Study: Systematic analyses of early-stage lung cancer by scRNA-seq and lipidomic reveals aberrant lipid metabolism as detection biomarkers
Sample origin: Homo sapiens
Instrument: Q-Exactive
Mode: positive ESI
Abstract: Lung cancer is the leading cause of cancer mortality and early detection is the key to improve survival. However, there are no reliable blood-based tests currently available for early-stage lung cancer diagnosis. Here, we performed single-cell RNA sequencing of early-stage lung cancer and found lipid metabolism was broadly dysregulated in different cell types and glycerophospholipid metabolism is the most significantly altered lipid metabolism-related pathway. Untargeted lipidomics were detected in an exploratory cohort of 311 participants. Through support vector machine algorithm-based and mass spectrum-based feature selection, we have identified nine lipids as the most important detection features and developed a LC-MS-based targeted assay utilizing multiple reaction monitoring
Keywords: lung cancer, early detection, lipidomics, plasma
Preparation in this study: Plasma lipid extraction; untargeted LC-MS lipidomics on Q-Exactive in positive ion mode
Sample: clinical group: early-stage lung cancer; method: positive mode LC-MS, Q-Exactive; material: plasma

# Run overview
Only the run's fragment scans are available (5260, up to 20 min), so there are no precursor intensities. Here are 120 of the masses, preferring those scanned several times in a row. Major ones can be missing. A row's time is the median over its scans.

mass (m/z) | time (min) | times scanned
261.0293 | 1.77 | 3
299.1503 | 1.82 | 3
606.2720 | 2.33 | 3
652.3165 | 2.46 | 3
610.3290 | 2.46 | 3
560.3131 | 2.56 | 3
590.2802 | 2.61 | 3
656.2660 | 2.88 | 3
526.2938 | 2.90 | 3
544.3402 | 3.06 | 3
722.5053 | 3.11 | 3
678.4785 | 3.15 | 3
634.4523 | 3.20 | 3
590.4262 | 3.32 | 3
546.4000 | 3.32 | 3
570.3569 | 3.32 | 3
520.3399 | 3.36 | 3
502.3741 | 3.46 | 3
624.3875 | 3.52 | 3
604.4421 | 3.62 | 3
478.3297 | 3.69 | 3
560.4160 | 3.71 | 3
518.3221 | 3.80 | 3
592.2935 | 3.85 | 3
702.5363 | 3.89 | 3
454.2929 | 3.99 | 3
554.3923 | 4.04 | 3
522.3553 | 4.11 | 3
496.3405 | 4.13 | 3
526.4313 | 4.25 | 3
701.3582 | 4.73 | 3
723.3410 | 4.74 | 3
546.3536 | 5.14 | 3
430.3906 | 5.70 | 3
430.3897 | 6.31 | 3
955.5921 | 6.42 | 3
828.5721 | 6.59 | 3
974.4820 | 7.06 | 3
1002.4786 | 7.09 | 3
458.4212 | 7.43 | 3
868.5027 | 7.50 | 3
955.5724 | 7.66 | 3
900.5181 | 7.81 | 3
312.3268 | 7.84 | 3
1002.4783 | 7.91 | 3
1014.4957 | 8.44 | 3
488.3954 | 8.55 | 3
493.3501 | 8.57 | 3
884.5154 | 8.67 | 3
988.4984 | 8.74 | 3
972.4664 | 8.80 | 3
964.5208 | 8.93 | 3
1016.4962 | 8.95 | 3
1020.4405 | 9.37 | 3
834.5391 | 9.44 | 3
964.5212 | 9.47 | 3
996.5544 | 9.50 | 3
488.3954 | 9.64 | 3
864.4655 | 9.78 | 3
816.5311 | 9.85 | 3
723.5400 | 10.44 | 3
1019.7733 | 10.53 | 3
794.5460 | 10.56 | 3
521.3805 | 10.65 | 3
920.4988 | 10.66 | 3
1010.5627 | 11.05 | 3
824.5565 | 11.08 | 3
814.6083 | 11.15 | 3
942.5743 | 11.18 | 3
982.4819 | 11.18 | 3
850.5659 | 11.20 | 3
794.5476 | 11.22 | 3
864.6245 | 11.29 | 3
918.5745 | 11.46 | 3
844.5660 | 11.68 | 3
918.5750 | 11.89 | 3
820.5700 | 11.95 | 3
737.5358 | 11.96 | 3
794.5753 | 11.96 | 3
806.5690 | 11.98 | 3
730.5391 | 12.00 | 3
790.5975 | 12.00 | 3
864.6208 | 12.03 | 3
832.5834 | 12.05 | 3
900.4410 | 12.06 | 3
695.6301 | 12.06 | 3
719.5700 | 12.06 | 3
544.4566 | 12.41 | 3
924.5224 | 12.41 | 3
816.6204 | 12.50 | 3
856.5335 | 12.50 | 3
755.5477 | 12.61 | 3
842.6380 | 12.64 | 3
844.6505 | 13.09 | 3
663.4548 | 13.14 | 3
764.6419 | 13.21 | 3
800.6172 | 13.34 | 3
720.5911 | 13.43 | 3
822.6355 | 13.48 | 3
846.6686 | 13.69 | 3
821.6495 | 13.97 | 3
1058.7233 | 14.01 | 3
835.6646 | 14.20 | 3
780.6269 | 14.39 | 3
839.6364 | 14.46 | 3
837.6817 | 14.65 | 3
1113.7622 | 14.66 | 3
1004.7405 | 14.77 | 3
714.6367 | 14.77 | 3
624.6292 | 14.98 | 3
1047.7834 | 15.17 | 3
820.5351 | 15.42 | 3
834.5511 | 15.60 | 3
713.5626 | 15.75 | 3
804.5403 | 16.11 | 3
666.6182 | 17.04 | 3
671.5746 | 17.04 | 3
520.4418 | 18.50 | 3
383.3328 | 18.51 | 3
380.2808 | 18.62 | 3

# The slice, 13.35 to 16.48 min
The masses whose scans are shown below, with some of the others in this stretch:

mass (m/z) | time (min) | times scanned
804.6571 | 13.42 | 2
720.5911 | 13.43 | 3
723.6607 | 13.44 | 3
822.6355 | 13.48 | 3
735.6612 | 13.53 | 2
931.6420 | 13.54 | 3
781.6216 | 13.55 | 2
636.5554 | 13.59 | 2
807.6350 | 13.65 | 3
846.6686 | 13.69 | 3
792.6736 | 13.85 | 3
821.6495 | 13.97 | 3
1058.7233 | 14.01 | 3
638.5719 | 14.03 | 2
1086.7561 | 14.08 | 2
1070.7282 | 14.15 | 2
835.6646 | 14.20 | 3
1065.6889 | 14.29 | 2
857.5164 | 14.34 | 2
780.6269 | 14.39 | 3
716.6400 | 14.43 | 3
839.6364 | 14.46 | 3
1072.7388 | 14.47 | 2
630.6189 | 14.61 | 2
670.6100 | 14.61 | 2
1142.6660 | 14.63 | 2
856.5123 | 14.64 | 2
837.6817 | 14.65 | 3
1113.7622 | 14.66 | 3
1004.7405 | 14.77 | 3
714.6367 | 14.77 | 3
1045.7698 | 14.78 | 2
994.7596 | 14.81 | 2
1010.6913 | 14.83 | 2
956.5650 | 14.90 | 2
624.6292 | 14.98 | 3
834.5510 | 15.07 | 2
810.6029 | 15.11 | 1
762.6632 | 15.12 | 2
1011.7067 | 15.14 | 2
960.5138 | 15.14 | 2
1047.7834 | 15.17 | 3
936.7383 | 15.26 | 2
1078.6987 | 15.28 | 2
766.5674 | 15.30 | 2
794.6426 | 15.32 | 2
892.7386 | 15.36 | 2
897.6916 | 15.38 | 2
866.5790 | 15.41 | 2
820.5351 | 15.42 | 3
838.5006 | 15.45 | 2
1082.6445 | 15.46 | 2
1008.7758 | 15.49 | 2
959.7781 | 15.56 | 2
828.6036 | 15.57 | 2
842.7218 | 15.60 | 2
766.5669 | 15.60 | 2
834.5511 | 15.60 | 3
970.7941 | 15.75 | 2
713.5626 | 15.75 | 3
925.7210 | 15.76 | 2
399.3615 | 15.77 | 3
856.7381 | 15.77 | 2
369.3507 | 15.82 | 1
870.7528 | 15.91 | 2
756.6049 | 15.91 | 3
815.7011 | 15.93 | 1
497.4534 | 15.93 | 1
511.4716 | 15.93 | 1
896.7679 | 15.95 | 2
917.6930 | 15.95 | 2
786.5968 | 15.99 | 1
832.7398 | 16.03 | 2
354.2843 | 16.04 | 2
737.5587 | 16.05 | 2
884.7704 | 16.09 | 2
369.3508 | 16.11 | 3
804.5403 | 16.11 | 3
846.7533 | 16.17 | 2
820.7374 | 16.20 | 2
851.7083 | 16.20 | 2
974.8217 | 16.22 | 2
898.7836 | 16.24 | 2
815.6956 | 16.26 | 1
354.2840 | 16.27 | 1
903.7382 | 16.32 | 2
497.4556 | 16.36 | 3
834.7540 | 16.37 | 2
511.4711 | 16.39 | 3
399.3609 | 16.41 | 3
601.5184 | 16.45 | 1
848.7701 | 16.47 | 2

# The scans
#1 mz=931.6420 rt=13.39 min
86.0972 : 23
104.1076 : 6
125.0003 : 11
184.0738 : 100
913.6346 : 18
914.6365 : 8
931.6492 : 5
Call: Neutral losses: H2O to 913.6346. By mass alone: 104.1076 C5H14NO+, 86.0972 C5H12N+.

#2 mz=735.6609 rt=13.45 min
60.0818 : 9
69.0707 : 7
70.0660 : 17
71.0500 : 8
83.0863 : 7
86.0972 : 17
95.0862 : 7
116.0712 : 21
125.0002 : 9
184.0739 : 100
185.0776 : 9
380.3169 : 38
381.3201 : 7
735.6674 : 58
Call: By mass alone: 116.0712 C5H10NO2+, 95.0862 C7H11+, 86.0972 C5H12N+, 83.0863 C6H11+, 70.0660 C4H8N+, 69.0707 C5H9+, 60.0818 C3H10N+.

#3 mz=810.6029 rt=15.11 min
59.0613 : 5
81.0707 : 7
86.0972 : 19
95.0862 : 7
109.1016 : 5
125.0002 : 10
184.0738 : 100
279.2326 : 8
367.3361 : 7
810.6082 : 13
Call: Likely formula C46H84NO8P ([M+H]+, ion C46H85NO8P+). Class: Glycerophospholipids.
Fragment ions:
81.0707: C6H9+
86.0972: C5H12N+
95.0862: C7H11+
109.1016: C8H13+
125.0002: C2H6O4P+
279.2326: C18H31O2+
367.3361: C27H43+
810.6082: C46H85NO8P+ precursor

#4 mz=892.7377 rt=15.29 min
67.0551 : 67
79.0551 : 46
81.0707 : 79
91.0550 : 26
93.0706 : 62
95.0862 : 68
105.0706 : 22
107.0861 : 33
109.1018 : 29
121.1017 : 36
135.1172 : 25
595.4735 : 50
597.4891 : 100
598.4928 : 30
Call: Lipid: TG 54:8 (C57H94O6, [M+NH4]+).
Fragment ions:
67.0551: C5H7+
79.0551: C6H7+
81.0707: C6H9+
91.0550: C7H7+
93.0706: C7H9+
95.0862: C7H11+
105.0706: C8H9+
107.0861: C8H11+
109.1018: C8H13+
121.1017: C9H13+
135.1172: C10H15+
595.4735: C39H63O4+
597.4891: C39H65O4+

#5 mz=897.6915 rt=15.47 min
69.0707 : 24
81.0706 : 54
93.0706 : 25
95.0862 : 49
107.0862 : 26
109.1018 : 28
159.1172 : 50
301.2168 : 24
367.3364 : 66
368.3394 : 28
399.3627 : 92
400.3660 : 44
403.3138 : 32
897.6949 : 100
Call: Elutes with scan 4, and the two masses fit one molecule, C57H94O6, as [M+NH4]+ there and [M+Na]+ here. So this ion is probably C57H94NaO6+.
Fragment ions:
69.0707: C5H9+
81.0706: C6H9+
93.0706: C7H9+
95.0862: C7H11+
107.0862: C8H11+
109.1018: C8H13+
159.1172: C12H15+
897.6949: C57H94NaO6+ precursor

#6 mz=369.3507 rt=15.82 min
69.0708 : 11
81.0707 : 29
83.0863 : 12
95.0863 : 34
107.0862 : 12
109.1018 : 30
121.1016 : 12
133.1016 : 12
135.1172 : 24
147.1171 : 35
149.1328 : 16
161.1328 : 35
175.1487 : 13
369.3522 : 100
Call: Composition C27H45+; not identified further. Class: Steroids and steroid derivatives.
Fragment ions:
69.0708: C5H9+
81.0707: C6H9+
83.0863: C6H11+
95.0863: C7H11+
107.0862: C8H11+
109.1018: C8H13+
121.1016: C9H13+
133.1016: C10H13+
135.1172: C10H15+
147.1171: C11H15+
149.1328: C11H17+
161.1328: C12H17+
175.1487: C13H19+
369.3522: C27H45+ precursor

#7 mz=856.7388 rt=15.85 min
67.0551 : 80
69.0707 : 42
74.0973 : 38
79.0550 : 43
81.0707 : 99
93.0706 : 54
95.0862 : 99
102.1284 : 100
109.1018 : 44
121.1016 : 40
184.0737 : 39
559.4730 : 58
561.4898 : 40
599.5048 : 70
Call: Level 4: C54H98NO6+.
Fragment ions:
67.0551: C5H7+
69.0707: C5H9+
74.0973: C4H12N+
79.0550: C6H7+
81.0707: C6H9+
93.0706: C7H9+
95.0862: C7H11+
102.1284: C6H16N+
109.1018: C8H13+
121.1016: C9H13+
559.4730: C36H63O4+
561.4898: C36H65O4+
599.5048: C39H67O4+

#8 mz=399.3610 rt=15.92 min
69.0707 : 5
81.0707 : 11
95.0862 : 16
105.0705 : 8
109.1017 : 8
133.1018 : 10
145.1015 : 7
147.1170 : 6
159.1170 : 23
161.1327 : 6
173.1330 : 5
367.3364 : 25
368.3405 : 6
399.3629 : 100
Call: Composition C28H47O+; not identified further. Class: Steroids and steroid derivatives.
Fragment ions:
69.0707: C5H9+
81.0707: C6H9+
95.0862: C7H11+
105.0705: C8H9+
109.1017: C8H13+
133.1018: C10H13+
145.1015: C11H13+
147.1170: C11H15+
159.1170: C12H15+
161.1327: C12H17+
173.1330: C13H17+
367.3364: C27H43+
399.3629: C28H47O+ precursor

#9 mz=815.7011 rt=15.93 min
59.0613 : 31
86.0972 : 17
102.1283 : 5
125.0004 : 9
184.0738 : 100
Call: Lipid: SM 42:1;O2 (C47H95N2O6P, [M+H]+). Only the total of carbons and double bonds is known.
Fragment ions:
59.0613: C2H7N2+
86.0972: C5H12N+
102.1283: C6H16N+
125.0004: C2H6O4P+

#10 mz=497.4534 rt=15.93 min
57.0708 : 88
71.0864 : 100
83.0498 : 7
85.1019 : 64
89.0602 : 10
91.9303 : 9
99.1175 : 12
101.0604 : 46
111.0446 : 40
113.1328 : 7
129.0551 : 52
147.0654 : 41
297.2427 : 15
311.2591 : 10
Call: Composition C31H61O4+; not identified further. Class: Fatty Acyls.
Fragment ions:
57.0708: C4H9+
71.0864: C5H11+
83.0498: C5H7O+
85.1019: C6H13+
99.1175: C7H15+
101.0604: C5H9O2+
111.0446: C6H7O2+
113.1328: C8H17+
129.0551: C6H9O3+
147.0654: C6H11O4+
297.2427: C18H33O3+
311.2591: C19H35O3+

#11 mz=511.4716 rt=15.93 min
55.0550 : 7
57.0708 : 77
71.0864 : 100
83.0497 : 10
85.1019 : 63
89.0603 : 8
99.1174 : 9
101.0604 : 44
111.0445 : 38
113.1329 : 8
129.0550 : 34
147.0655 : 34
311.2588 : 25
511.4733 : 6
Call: Composition C32H63O4+; not identified further. Class: Fatty Acyls.
Fragment ions:
55.0550: C4H7+
57.0708: C4H9+
71.0864: C5H11+
83.0497: C5H7O+
85.1019: C6H13+
99.1174: C7H15+
101.0604: C5H9O2+
111.0445: C6H7O2+
113.1329: C8H17+
129.0550: C6H9O3+
147.0655: C6H11O4+
311.2588: C19H35O3+
511.4733: C32H63O4+ precursor

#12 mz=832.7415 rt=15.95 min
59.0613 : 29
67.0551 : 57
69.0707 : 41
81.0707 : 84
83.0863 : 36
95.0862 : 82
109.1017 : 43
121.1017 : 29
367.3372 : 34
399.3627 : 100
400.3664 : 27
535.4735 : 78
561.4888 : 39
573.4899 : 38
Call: Composition C52H98NO6+; not identified further. Class: Glycerolipids.
Fragment ions:
67.0551: C5H7+
69.0707: C5H9+
81.0707: C6H9+
83.0863: C6H11+
95.0862: C7H11+
109.1017: C8H13+
121.1017: C9H13+
367.3372: C27H43+
399.3627: C28H47O+
535.4735: C34H63O4+
561.4888: C36H65O4+
573.4899: C37H65O4+

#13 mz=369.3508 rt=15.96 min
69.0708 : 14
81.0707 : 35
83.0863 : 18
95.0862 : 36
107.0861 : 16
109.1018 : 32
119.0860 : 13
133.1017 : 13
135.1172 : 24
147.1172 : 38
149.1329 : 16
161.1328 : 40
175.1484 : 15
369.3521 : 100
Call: Composition C27H45+; not identified further. Class: Steroids and steroid derivatives.
Fragment ions:
69.0708: C5H9+
81.0707: C6H9+
83.0863: C6H11+
95.0862: C7H11+
107.0861: C8H11+
109.1018: C8H13+
119.0860: C9H11+
133.1017: C10H13+
135.1172: C10H15+
147.1172: C11H15+
149.1329: C11H17+
161.1328: C12H17+
175.1484: C13H19+
369.3521: C27H45+ precursor

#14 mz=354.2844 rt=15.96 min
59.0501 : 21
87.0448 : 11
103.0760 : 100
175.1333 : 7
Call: Likely formula C17H36O6 ([M+NH4]+, ion C17H40NO6+). Class: Organooxygen compounds.
Fragment ions:
59.0501: C3H7O+
87.0448: C4H7O2+
103.0760: C5H11O2+
175.1333: C9H19O3+
Structure candidates for C17H36O6 [M+NH4]+, most likely first:
CCCCOCCOCCOCOCCOCCOCCCC 0.42
something else 0.58

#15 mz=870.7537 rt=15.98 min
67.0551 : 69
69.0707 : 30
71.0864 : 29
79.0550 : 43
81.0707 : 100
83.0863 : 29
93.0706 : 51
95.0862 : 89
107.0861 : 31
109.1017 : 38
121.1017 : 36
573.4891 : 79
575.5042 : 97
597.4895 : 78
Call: Composition C55H100NO6+; not identified further. Class: Glycerolipids.
Fragment ions:
67.0551: C5H7+
69.0707: C5H9+
71.0864: C5H11+
79.0550: C6H7+
81.0707: C6H9+
83.0863: C6H11+
93.0706: C7H9+
95.0862: C7H11+
107.0861: C8H11+
109.1017: C8H13+
121.1017: C9H13+
573.4891: C37H65O4+
575.5042: C37H67O4+
597.4895: C39H65O4+

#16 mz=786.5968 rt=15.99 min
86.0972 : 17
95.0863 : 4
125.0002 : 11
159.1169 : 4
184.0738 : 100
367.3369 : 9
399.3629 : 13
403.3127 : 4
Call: Lipid: PC 36:2 (C44H84NO8P, [M+H]+). Sum composition; the individual chains are not resolved.
Fragment ions:
86.0972: C5H12N+
95.0863: C7H11+
125.0002: C2H6O4P+
159.1169: C12H15+
367.3369: C27H43+
399.3629: C28H47O+

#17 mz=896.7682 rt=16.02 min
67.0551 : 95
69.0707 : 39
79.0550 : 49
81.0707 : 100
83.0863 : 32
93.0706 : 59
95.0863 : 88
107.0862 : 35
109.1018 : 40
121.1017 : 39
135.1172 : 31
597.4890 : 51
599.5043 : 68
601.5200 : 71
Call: Lipid: TG 54:6 (C57H98O6, [M+NH4]+).
Fragment ions:
67.0551: C5H7+
69.0707: C5H9+
79.0550: C6H7+
81.0707: C6H9+
83.0863: C6H11+
93.0706: C7H9+
95.0863: C7H11+
107.0862: C8H11+
109.1018: C8H13+
121.1017: C9H13+
135.1172: C10H15+
597.4890: C39H65O4+
599.5043: C39H67O4+
601.5200: C39H69O4+

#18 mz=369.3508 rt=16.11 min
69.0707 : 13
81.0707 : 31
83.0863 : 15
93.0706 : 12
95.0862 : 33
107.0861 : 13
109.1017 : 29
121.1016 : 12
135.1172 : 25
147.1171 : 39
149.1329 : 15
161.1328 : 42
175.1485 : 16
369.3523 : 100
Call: Composition C27H45+; not identified further. Class: Steroids and steroid derivatives.
Fragment ions:
69.0707: C5H9+
81.0707: C6H9+
83.0863: C6H11+
93.0706: C7H9+
95.0862: C7H11+
107.0861: C8H11+
109.1017: C8H13+
121.1016: C9H13+
135.1172: C10H15+
147.1171: C11H15+
149.1329: C11H17+
161.1328: C12H17+
175.1485: C13H19+
369.3523: C27H45+ precursor

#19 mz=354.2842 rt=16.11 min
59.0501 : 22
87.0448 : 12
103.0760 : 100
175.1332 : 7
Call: Likely formula C17H36O6 ([M+NH4]+, ion C17H40NO6+). Class: Organooxygen compounds.
Fragment ions:
59.0501: C3H7O+
87.0448: C4H7O2+
103.0760: C5H11O2+
175.1332: C9H19O3+
Structure candidates for C17H36O6 [M+NH4]+, most likely first:
CCCCOCCOCCOCOCCOCCOCCCC 0.42
something else 0.58

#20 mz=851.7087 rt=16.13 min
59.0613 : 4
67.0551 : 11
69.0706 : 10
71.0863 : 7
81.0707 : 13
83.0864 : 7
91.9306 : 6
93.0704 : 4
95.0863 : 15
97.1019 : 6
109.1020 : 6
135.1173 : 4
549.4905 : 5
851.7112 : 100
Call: Likely formula C53H96O6 ([M+Na]+, ion C53H96NaO6+). Class: Glycerolipids.
Fragment ions:
67.0551: C5H7+
69.0706: C5H9+
71.0863: C5H11+
81.0707: C6H9+
83.0864: C6H11+
93.0704: C7H9+
95.0863: C7H11+
97.1019: C7H13+
109.1020: C8H13+
135.1173: C10H15+
851.7112: C53H96NaO6+ precursor

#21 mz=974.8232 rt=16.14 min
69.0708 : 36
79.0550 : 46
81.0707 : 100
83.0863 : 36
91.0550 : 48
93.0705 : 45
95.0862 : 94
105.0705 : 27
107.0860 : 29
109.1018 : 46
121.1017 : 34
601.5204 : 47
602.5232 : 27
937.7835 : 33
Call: [M+NH4]+ of TG 60:9, C63H104O6 (rule-based lipid annotation).
Fragment ions:
69.0708: C5H9+
79.0550: C6H7+
81.0707: C6H9+
83.0863: C6H11+
91.0550: C7H7+
93.0705: C7H9+
95.0862: C7H11+
105.0705: C8H9+
107.0860: C8H11+
109.1018: C8H13+
121.1017: C9H13+
601.5204: C39H69O4+

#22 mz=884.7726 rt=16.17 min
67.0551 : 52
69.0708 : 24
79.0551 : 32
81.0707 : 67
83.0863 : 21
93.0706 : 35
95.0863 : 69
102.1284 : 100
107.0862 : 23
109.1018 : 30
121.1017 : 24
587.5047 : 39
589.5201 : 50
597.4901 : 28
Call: Composition C56H102NO6+; not identified further. Class: Glycerolipids.
Fragment ions:
67.0551: C5H7+
69.0708: C5H9+
79.0551: C6H7+
81.0707: C6H9+
83.0863: C6H11+
93.0706: C7H9+
95.0863: C7H11+
107.0862: C8H11+
109.1018: C8H13+
121.1017: C9H13+
587.5047: C38H67O4+
589.5201: C38H69O4+
597.4901: C39H65O4+

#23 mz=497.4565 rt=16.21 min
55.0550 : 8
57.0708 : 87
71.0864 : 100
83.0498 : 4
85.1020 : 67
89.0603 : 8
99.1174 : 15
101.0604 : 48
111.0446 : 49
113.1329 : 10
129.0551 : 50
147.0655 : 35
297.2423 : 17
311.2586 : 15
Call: Composition C31H61O4+; not identified further. Class: Fatty Acyls.
Fragment ions:
55.0550: C4H7+
57.0708: C4H9+
71.0864: C5H11+
83.0498: C5H7O+
85.1020: C6H13+
99.1174: C7H15+
101.0604: C5H9O2+
111.0446: C6H7O2+
113.1329: C8H17+
129.0551: C6H9O3+
147.0655: C6H11O4+
297.2423: C18H33O3+
311.2586: C19H35O3+

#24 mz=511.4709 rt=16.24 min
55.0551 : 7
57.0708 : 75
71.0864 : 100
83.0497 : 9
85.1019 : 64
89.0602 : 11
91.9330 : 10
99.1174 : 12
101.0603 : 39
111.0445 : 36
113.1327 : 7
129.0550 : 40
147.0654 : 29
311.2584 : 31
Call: Composition C32H63O4+; not identified further. Class: Fatty Acyls.
Fragment ions:
55.0551: C4H7+
57.0708: C4H9+
71.0864: C5H11+
83.0497: C5H7O+
85.1019: C6H13+
99.1174: C7H15+
101.0603: C5H9O2+
111.0445: C6H7O2+
113.1327: C8H17+
129.0550: C6H9O3+
147.0654: C6H11O4+
311.2584: C19H35O3+

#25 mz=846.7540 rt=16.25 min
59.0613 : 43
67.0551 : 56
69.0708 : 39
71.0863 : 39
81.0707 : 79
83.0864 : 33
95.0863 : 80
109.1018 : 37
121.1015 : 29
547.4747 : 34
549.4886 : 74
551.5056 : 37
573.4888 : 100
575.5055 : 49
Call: Appears at about the same time as scan 20, and the two masses fit one molecule, C53H96O6, as [M+Na]+ there and [M+NH4]+ here. [M+NH4]+ of TG 50:3, C53H96O6 (rule-based lipid annotation). Only the total of carbons and double bonds is known.
Fragment ions:
67.0551: C5H7+
69.0708: C5H9+
71.0863: C5H11+
81.0707: C6H9+
83.0864: C6H11+
95.0863: C7H11+
109.1018: C8H13+
121.1015: C9H13+
547.4747: C35H63O4+
549.4886: C35H65O4+
551.5056: C35H67O4+
573.4888: C37H65O4+
575.5055: C37H67O4+

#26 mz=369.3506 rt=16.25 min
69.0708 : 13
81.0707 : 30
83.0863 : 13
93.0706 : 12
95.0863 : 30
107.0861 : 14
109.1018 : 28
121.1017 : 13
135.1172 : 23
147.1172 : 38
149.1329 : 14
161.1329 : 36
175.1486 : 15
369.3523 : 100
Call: Composition C27H45+; not identified further. Class: Steroids and steroid derivatives.
Fragment ions:
69.0708: C5H9+
81.0707: C6H9+
83.0863: C6H11+
93.0706: C7H9+
95.0863: C7H11+
107.0861: C8H11+
109.1018: C8H13+
121.1017: C9H13+
135.1172: C10H15+
147.1172: C11H15+
149.1329: C11H17+
161.1329: C12H17+
175.1486: C13H19+
369.3523: C27H45+ precursor

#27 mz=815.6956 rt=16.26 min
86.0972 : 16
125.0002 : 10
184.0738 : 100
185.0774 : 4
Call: Lipid SM 42:1;O2 (C47H95N2O6P, [M+H]+); chains and positions are not fixed.
Fragment ions:
86.0972: C5H12N+
125.0002: C2H6O4P+

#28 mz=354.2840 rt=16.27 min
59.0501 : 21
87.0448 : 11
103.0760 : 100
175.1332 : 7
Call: Likely formula C17H36O6 ([M+NH4]+, ion C17H40NO6+). Class: Organooxygen compounds.
Fragment ions:
59.0501: C3H7O+
87.0448: C4H7O2+
103.0760: C5H11O2+
175.1332: C9H19O3+
Structure candidates for C17H36O6 [M+NH4]+, most likely first:
CCCCOCCOCCOCOCCOCCOCCCC 0.42
something else 0.58

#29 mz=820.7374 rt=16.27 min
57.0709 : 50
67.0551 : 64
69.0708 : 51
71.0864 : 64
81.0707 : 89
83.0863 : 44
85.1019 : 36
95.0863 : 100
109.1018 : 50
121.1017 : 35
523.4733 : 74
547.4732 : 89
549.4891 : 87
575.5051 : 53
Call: triacylglycerol; TG 48:2; C51H94O6; [M+NH4]+. Sum composition; the individual chains are not resolved.
Fragment ions:
57.0709: C4H9+
67.0551: C5H7+
69.0708: C5H9+
71.0864: C5H11+
81.0707: C6H9+
83.0863: C6H11+
85.1019: C6H13+
95.0863: C7H11+
109.1018: C8H13+
121.1017: C9H13+
523.4733: C33H63O4+
547.4732: C35H63O4+
549.4891: C35H65O4+
575.5051: C37H67O4+

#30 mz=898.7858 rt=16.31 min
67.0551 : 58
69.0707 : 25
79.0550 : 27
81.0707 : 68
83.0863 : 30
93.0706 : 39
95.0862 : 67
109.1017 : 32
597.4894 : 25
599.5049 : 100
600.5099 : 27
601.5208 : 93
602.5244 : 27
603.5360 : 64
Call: [M+NH4]+ of TG 54:5, C57H100O6 (rule-based lipid annotation).
Fragment ions:
67.0551: C5H7+
69.0707: C5H9+
79.0550: C6H7+
81.0707: C6H9+
83.0863: C6H11+
93.0706: C7H9+
95.0862: C7H11+
109.1017: C8H13+
597.4894: C39H65O4+
599.5049: C39H67O4+
601.5208: C39H69O4+
603.5360: C39H71O4+

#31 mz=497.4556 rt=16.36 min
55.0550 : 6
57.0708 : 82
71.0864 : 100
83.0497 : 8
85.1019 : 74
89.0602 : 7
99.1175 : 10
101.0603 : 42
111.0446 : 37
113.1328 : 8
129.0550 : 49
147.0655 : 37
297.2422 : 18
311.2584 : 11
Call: Composition C31H61O4+; not identified further. Class: Fatty Acyls.
Fragment ions:
55.0550: C4H7+
57.0708: C4H9+
71.0864: C5H11+
83.0497: C5H7O+
85.1019: C6H13+
99.1175: C7H15+
101.0603: C5H9O2+
111.0446: C6H7O2+
113.1328: C8H17+
129.0550: C6H9O3+
147.0655: C6H11O4+
297.2422: C18H33O3+
311.2584: C19H35O3+

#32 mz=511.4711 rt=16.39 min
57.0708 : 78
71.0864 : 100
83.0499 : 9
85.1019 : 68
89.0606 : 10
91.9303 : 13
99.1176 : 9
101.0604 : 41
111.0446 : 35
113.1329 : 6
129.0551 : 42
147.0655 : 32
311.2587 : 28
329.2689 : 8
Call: Composition C32H63O4+; not identified further. Class: Fatty Acyls.
Fragment ions:
57.0708: C4H9+
71.0864: C5H11+
83.0499: C5H7O+
85.1019: C6H13+
99.1176: C7H15+
101.0604: C5H9O2+
111.0446: C6H7O2+
113.1329: C8H17+
129.0551: C6H9O3+
147.0655: C6H11O4+
311.2587: C19H35O3+
329.2689: C19H37O4+

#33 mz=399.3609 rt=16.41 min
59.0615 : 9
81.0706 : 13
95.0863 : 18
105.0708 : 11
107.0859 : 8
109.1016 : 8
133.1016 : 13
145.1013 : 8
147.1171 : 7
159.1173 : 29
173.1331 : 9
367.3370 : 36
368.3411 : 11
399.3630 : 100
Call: Composition C28H47O+; not identified further. Class: Steroids and steroid derivatives.
Fragment ions:
81.0706: C6H9+
95.0863: C7H11+
105.0708: C8H9+
107.0859: C8H11+
109.1016: C8H13+
133.1016: C10H13+
145.1013: C11H13+
147.1171: C11H15+
159.1173: C12H15+
173.1331: C13H17+
367.3370: C27H43+
399.3630: C28H47O+ precursor

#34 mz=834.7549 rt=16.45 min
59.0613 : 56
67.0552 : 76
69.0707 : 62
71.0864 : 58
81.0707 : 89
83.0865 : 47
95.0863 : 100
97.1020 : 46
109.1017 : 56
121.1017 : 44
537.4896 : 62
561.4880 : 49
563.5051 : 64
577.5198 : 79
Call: Level 4: C52H100NO6+.
Fragment ions:
67.0552: C5H7+
69.0707: C5H9+
71.0864: C5H11+
81.0707: C6H9+
83.0865: C6H11+
95.0863: C7H11+
97.1020: C7H13+
109.1017: C8H13+
121.1017: C9H13+
537.4896: C34H65O4+
561.4880: C36H65O4+
563.5051: C36H67O4+
577.5198: C37H69O4+

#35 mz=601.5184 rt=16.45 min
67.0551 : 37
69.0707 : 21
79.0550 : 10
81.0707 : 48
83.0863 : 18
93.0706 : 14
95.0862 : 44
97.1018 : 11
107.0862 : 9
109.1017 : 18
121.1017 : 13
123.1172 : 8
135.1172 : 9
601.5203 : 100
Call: Likely formula C39H70O5 ([M+H-H2O]+, ion C39H69O4+). Class: Glycerolipids.
Fragment ions:
67.0551: C5H7+
69.0707: C5H9+
79.0550: C6H7+
81.0707: C6H9+
83.0863: C6H11+
93.0706: C7H9+
95.0862: C7H11+
97.1018: C7H13+
107.0862: C8H11+
109.1017: C8H13+
121.1017: C9H13+
123.1172: C9H15+
135.1172: C10H15+
601.5203: C39H69O4+ precursor

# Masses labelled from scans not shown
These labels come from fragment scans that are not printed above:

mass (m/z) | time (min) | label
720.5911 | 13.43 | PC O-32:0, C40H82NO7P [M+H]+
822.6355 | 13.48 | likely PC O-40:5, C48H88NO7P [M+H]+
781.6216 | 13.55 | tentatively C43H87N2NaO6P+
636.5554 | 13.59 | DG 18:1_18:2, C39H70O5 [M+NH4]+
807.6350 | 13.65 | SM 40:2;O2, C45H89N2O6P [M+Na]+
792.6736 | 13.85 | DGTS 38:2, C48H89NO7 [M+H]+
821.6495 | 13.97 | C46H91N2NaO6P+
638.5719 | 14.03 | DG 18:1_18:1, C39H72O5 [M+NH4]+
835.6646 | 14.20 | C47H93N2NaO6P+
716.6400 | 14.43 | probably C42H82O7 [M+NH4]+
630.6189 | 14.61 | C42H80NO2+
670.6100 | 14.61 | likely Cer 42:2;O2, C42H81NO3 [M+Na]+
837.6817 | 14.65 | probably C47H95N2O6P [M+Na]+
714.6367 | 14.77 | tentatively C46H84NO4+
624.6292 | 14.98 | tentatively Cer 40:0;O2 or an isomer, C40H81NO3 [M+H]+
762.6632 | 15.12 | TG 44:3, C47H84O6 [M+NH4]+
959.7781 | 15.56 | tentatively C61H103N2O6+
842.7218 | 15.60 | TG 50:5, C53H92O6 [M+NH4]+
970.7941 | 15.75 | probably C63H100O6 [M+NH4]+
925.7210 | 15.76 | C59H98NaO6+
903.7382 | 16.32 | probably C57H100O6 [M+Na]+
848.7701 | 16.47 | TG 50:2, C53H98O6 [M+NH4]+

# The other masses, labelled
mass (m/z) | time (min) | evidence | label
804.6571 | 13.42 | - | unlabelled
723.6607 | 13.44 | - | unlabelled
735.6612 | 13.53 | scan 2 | unlabelled
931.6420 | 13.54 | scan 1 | unlabelled
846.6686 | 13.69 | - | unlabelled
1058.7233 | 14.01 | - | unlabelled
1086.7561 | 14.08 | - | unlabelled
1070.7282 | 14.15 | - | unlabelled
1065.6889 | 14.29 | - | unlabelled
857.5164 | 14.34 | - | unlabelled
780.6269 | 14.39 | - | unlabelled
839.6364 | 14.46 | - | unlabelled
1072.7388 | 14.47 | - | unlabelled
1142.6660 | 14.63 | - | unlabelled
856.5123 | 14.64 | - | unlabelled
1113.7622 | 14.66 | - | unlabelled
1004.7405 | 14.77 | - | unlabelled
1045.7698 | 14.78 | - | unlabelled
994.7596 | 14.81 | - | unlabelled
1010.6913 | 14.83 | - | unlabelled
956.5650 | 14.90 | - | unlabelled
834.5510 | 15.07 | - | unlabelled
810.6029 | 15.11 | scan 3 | probably C46H84NO8P [M+H]+
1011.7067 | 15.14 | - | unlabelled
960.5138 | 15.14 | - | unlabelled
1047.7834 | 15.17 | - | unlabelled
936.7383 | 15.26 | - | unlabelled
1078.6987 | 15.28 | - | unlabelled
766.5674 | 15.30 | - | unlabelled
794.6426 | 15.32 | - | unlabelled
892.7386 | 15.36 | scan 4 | TG 54:8, C57H94O6 [M+NH4]+
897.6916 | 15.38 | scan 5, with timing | probably [M+Na]+ of the molecule that gives 892.7386 (TG 54:8)
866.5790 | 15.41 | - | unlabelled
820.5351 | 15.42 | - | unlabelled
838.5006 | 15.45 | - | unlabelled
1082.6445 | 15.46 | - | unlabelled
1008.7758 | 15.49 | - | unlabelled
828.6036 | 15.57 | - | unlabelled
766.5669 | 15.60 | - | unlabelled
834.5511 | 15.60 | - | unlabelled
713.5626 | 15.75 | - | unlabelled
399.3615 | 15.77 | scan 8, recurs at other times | C28H47O+ (perhaps background, or a peak's tail)
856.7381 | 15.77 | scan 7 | C54H98NO6+
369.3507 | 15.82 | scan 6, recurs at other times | C27H45+ (perhaps background, or a peak's tail)
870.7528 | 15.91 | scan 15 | C55H100NO6+
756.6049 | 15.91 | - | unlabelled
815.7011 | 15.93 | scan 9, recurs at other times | SM 42:1;O2, C47H95N2O6P [M+H]+ (perhaps background, or a peak's tail)
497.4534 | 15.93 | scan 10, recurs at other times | C31H61O4+ (perhaps background, or a peak's tail)
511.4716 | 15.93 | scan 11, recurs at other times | C32H63O4+ (perhaps background, or a peak's tail)
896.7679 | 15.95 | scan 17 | TG 54:6, C57H98O6 [M+NH4]+
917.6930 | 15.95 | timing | probably [M+K]+ of the molecule that gives 896.7679 (TG 54:6)
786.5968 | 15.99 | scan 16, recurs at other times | PC 36:2, C44H84NO8P [M+H]+ (perhaps background, or a peak's tail)
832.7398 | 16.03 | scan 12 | C52H98NO6+
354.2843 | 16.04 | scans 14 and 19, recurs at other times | probably C17H36O6 [M+NH4]+ (perhaps background, or a peak's tail)
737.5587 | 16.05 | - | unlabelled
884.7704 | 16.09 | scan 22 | C56H102NO6+
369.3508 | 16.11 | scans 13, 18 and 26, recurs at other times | C27H45+ (perhaps background, or a peak's tail)
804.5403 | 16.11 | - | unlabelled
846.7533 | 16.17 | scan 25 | TG 50:3, C53H96O6 [M+NH4]+
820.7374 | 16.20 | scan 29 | TG 48:2, C51H94O6 [M+NH4]+
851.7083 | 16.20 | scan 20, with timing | probably [M+Na]+ of the molecule that gives 846.7533 (TG 50:3)
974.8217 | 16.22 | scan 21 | TG 60:9, C63H104O6 [M+NH4]+
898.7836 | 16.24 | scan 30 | TG 54:5, C57H100O6 [M+NH4]+
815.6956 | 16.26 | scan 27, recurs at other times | SM 42:1;O2, C47H95N2O6P [M+H]+ (perhaps background, or a peak's tail)
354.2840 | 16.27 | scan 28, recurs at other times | probably C17H36O6 [M+NH4]+ (perhaps background, or a peak's tail)
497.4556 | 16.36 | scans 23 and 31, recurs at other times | C31H61O4+ (perhaps background, or a peak's tail)
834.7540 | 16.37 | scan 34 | C52H100NO6+
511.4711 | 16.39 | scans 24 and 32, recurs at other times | C32H63O4+ (perhaps background, or a peak's tail)
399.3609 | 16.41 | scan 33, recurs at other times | C28H47O+ (perhaps background, or a peak's tail)
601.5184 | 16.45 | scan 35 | probably C39H70O5 [M+H-H2O]+

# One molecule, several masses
- At 15.36 min, 2 masses probably come from one molecule, TG 54:8 (C57H94O6): 892.7386 [M+NH4]+ and 897.6916 [M+Na]+.
- At 15.95 min, 2 masses probably come from one molecule, TG 54:6 (C57H98O6): 896.7679 [M+NH4]+ and 917.6930 [M+K]+.
- At 16.17 min, 2 masses probably come from one molecule, TG 50:3 (C53H96O6): 846.7533 [M+NH4]+ and 851.7083 [M+Na]+.